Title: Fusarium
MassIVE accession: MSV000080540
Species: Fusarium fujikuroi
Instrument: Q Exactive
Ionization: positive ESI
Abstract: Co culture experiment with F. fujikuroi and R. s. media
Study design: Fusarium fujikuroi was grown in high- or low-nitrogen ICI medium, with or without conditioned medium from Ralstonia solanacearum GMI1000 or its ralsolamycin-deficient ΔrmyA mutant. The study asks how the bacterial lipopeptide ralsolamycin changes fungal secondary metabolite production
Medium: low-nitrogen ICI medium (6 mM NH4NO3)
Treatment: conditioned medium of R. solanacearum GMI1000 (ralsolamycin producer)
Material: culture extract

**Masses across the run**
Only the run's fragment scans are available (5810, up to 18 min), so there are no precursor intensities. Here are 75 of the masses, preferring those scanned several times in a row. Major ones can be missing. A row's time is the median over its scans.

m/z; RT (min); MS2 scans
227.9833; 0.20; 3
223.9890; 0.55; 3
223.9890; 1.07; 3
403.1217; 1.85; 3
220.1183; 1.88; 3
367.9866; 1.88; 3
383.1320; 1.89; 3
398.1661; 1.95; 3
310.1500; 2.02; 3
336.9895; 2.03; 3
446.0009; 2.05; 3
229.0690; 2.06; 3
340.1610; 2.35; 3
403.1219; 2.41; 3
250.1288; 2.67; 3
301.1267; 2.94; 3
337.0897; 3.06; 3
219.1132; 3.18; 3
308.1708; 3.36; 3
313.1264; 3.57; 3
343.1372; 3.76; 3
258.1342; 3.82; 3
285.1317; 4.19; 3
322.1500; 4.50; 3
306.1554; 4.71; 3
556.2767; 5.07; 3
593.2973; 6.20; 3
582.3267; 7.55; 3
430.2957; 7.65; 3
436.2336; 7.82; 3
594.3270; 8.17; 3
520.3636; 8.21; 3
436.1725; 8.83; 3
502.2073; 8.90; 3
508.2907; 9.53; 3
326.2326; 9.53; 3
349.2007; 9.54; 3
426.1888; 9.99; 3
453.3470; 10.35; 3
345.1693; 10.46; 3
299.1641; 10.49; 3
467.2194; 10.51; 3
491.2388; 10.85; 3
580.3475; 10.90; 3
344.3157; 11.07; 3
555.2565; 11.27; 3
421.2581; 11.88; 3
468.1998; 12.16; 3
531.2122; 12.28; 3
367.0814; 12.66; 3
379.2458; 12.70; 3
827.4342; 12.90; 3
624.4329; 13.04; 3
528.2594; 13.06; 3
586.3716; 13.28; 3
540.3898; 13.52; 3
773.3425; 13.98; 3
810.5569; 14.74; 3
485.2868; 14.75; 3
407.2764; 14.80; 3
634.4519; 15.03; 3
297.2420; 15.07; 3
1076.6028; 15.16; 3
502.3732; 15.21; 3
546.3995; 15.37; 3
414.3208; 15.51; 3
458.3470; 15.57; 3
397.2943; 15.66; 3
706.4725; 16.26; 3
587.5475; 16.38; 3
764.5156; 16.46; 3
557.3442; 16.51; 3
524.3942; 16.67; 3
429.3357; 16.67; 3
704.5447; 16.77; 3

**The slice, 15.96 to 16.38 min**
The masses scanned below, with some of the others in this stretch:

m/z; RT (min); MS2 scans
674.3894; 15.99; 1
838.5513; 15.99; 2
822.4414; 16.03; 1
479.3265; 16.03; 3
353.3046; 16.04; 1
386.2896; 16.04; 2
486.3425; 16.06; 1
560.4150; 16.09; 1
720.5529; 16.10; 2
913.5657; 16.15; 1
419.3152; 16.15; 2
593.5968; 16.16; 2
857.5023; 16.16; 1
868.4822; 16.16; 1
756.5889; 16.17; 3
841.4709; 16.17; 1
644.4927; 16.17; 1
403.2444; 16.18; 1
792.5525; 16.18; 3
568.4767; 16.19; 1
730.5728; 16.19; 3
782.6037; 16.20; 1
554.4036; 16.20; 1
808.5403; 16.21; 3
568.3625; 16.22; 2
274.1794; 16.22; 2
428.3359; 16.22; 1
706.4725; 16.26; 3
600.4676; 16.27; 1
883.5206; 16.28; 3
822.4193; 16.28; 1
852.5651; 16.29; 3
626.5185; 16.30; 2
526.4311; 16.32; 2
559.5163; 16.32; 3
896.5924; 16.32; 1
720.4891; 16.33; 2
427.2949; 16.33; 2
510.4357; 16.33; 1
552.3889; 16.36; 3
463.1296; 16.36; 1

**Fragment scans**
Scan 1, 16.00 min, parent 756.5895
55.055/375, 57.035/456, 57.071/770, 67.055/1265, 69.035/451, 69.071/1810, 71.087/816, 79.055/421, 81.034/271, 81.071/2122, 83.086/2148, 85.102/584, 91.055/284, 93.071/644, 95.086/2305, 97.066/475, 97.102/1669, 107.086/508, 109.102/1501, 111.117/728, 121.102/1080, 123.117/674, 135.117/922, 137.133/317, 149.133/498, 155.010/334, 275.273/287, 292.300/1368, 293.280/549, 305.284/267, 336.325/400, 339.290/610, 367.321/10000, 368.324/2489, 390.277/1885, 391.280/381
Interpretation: C43H83NO7P+; most likely C43H82NO7P as [M+H]+. No structure assigned. Likely class: Glycerophospholipids.

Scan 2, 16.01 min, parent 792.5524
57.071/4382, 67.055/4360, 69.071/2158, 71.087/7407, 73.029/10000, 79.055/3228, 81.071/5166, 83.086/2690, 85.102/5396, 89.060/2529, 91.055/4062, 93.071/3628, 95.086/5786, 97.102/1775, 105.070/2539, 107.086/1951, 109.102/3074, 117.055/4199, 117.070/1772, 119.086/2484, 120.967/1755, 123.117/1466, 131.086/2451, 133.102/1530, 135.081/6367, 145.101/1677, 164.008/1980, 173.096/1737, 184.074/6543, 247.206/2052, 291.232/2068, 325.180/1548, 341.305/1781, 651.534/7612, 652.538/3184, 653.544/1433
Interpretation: Fragment formulas: 184.074 C5H15NO4P+, 73.029 C3H5O2+, 71.087 C5H11+. Ion formula C45H79NO8P+; adduct and structure open. Likely class: Glycerophospholipids.

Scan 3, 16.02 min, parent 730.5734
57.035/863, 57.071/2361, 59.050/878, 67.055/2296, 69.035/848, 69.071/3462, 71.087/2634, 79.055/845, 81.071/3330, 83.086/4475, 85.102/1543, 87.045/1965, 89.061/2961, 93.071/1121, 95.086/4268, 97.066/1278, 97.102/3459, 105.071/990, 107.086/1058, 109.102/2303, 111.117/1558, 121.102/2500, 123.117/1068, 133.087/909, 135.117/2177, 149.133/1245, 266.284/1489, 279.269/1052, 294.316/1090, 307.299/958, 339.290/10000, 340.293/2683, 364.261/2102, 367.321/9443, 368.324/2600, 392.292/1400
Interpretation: Fragments: 367.321 C23H43O3+, 339.290 C21H39O3+, 97.102 C7H13+, 95.086 C7H11+, 83.086 C6H11+, 69.071 C5H9+. Ion formula C41H81NO7P+; adduct and structure open. Likely class: Glycerophospholipids.

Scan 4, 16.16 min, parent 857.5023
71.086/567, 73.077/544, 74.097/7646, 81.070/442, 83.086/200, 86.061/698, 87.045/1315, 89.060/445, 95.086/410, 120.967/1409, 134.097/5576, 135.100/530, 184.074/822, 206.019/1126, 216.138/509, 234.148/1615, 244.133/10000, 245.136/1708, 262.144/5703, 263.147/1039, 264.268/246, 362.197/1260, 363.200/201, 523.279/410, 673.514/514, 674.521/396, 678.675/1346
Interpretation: Small ions: 134.097 C9H12N+, 87.045 C4H7O2+, 86.061 C4H8NO+, 74.097 C4H12N+, 71.086 C5H11+. No confident formula. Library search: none.

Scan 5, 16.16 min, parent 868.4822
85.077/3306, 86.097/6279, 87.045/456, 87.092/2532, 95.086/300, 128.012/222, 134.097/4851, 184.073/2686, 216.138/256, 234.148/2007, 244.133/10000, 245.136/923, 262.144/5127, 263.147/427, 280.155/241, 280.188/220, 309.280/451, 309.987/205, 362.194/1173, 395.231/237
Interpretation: Small ions: 134.097 C9H12N+, 87.092 C4H11N2+, 86.097 C5H12N+, 85.077 C4H9N2+. No confident formula. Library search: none.

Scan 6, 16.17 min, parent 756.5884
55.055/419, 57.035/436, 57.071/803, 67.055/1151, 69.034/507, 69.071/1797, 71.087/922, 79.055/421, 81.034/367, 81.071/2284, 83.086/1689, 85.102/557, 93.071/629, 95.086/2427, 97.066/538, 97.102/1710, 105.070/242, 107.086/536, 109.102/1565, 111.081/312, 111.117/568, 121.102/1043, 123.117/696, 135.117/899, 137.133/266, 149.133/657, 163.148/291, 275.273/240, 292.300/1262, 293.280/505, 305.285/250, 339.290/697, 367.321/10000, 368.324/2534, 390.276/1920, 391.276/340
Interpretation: Peaks explained: 390.276 C20H41NO4P+, 367.321 C23H43O3+, 95.086 C7H11+, 81.071 C6H9+. C43H83NO7P+; most likely C43H82NO7P as [M+H]+. No structure assigned. Likely class: Glycerophospholipids.

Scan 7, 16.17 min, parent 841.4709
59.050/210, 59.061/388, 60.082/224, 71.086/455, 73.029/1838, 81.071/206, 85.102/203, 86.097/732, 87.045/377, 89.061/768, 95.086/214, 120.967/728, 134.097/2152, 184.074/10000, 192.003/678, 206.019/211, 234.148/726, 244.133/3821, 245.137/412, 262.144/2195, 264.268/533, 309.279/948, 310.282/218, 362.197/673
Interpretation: Small ions: 134.097 C9H12N+, 89.061 C4H9O2+, 86.097 C5H12N+, 73.029 C3H5O2+. No confident formula. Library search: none.

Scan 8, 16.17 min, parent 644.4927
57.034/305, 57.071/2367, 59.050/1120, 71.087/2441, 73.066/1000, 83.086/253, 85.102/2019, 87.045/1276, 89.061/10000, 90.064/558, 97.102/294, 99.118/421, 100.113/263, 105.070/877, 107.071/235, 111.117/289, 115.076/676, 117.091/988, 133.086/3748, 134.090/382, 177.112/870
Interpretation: Fragments: 133.086 C6H13O3+, 89.061 C4H9O2+, 71.087 C5H11+, 57.071 C4H9+. Tentatively CCCCCCCCCCCCOCCOCCOCCOCCOCCOCCOCCOCCOCCOCCO or a related isomer (C32H66O11, [M+NH4]+). Likely class: Organooxygen compounds.

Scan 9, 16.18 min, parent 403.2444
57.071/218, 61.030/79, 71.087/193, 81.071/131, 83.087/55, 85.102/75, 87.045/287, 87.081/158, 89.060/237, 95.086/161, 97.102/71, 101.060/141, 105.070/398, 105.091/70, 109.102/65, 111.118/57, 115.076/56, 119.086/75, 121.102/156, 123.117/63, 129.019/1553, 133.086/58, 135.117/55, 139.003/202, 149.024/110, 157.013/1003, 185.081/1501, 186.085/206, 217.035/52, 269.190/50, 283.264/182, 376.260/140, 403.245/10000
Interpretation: Small ions: 105.070 C8H9+, 95.086 C7H11+, 89.060 C4H9O2+, 87.045 C4H7O2+, 71.087 C5H11+. Commonly read as 89.060 (polyethylene glycol unit), though other structures fit. No confident formula. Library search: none.

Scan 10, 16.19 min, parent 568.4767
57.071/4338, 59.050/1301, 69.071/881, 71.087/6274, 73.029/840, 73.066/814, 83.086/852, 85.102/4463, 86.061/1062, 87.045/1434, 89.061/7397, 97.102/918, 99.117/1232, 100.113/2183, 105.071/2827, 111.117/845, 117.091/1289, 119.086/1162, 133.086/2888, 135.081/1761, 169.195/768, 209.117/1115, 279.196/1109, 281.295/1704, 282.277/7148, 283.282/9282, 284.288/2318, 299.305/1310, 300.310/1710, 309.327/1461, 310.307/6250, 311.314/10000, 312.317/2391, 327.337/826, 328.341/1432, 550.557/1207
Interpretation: Peaks explained: 105.071 C8H9+, 85.102 C6H13+, 71.087 C5H11+, 57.071 C4H9+. Tentative composition C30H66NO8+.

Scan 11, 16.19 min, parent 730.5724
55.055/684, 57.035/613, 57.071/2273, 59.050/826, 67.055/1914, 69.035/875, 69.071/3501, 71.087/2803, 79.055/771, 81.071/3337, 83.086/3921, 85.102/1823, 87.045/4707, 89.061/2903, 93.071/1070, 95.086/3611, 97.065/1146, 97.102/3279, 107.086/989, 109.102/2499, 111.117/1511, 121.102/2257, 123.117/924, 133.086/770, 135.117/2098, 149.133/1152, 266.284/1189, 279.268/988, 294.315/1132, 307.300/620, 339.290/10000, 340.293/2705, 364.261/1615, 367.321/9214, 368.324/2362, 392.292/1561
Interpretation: Peaks explained: 367.321 C23H43O3+, 339.290 C21H39O3+, 95.086 C7H11+, 87.045 C4H7O2+, 83.086 C6H11+, 69.071 C5H9+. Ion formula C41H81NO7P+; adduct and structure open. Likely class: Glycerophospholipids.

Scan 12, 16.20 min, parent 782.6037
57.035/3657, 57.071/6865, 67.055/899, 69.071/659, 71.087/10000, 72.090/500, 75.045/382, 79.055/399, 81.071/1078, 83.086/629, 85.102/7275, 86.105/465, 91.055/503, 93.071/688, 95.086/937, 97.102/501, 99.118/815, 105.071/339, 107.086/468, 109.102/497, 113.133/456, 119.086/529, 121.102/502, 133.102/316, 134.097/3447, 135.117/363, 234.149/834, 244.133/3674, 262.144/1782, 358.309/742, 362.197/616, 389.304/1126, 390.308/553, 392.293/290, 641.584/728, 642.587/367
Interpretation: Likely the lipid PE O-40:4 (C45H84NO7P, [M+H]+).

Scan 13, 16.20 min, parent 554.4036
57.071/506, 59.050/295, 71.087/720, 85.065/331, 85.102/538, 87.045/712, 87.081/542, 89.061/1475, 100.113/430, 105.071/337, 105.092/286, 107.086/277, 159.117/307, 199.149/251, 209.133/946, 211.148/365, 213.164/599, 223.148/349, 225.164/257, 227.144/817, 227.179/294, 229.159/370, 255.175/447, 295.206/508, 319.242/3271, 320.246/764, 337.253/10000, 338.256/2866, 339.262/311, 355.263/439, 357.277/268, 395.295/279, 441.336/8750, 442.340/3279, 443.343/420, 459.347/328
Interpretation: Peaks explained: 441.336 C29H45O3+, 227.144 C16H19O+, 213.164 C16H21+, 209.133 C16H17+, 87.045 C4H7O2+, 71.087 C5H11+. C31H56NO7+; most likely C31H52O7 as [M+NH4]+. No structure assigned.

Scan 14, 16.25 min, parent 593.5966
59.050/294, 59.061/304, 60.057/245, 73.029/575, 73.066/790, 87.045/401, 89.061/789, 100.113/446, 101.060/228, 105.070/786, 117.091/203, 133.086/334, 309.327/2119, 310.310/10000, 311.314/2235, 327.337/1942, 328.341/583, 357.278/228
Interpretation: Fragment formulas: 327.337 C20H43N2O+, 310.310 C20H40NO+, 309.327 C20H41N2+. Likely CCCCCCCCCCCCCCCCCC(=O)NCCNC(=O)CCCCCCCCCCCCCCCCC or a close isomer (C38H76N2O2, [M+H]+). Likely class: Fatty Acyls.

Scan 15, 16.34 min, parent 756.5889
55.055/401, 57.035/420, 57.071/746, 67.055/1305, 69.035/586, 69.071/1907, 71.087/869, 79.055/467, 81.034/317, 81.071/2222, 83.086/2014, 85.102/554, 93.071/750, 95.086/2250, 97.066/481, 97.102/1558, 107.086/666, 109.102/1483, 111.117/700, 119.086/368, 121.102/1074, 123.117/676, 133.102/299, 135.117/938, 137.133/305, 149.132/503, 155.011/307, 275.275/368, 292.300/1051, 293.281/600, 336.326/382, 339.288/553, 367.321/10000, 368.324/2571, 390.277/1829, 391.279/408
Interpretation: Fragment formulas: 390.277 C20H41NO4P+, 367.321 C23H43O3+, 95.086 C7H11+, 83.086 C6H11+, 81.071 C6H9+, 69.071 C5H9+. C43H83NO7P+; most likely C43H82NO7P as [M+H]+. No structure assigned. Likely class: Glycerophospholipids.

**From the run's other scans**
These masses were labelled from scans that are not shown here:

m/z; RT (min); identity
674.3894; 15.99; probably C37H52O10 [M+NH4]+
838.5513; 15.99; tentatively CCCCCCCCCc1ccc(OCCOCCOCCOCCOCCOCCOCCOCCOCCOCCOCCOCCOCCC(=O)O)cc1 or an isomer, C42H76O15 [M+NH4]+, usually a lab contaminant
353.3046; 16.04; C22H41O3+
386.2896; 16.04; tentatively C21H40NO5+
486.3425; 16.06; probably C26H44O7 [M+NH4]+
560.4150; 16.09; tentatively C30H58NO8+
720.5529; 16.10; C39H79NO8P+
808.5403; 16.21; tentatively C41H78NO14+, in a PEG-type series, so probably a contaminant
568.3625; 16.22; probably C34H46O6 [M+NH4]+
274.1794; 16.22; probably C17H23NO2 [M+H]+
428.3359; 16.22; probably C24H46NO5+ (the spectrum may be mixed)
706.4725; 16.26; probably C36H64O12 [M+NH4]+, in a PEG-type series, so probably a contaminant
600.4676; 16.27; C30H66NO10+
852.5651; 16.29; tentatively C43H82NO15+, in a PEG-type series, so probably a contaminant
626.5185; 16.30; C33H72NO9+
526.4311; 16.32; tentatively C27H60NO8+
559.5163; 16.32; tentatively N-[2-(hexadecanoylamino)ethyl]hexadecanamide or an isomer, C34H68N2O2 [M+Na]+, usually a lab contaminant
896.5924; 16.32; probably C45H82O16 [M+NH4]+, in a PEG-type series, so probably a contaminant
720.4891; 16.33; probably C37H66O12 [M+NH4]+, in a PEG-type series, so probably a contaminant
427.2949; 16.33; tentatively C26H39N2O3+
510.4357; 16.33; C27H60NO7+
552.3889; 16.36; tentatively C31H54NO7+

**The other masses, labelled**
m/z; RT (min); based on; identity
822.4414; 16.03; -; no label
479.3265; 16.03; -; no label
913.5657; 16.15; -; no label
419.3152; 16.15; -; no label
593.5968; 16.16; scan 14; likely CCCCCCCCCCCCCCCCCC(=O)NCCNC(=O)CCCCCCCCCCCCCCCCC or an isomer, C38H76N2O2 [M+H]+, usually a lab contaminant
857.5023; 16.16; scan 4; no label
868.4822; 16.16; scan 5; no label
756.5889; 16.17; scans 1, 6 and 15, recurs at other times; probably C43H82NO7P [M+H]+ (perhaps background, or a peak's tail)
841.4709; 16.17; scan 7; no label
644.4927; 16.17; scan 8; tentatively CCCCCCCCCCCCOCCOCCOCCOCCOCCOCCOCCOCCOCCOCCO or an isomer, C32H66O11 [M+NH4]+, usually a lab contaminant
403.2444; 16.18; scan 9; no label
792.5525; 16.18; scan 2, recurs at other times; C45H79NO8P+ (perhaps background, or a peak's tail)
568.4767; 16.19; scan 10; tentatively C30H66NO8+
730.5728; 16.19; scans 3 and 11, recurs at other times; C41H81NO7P+ (perhaps background, or a peak's tail)
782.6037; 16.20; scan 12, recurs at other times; likely PE O-40:4, C45H84NO7P [M+H]+ (perhaps background, or a peak's tail)
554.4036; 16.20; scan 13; probably C31H52O7 [M+NH4]+
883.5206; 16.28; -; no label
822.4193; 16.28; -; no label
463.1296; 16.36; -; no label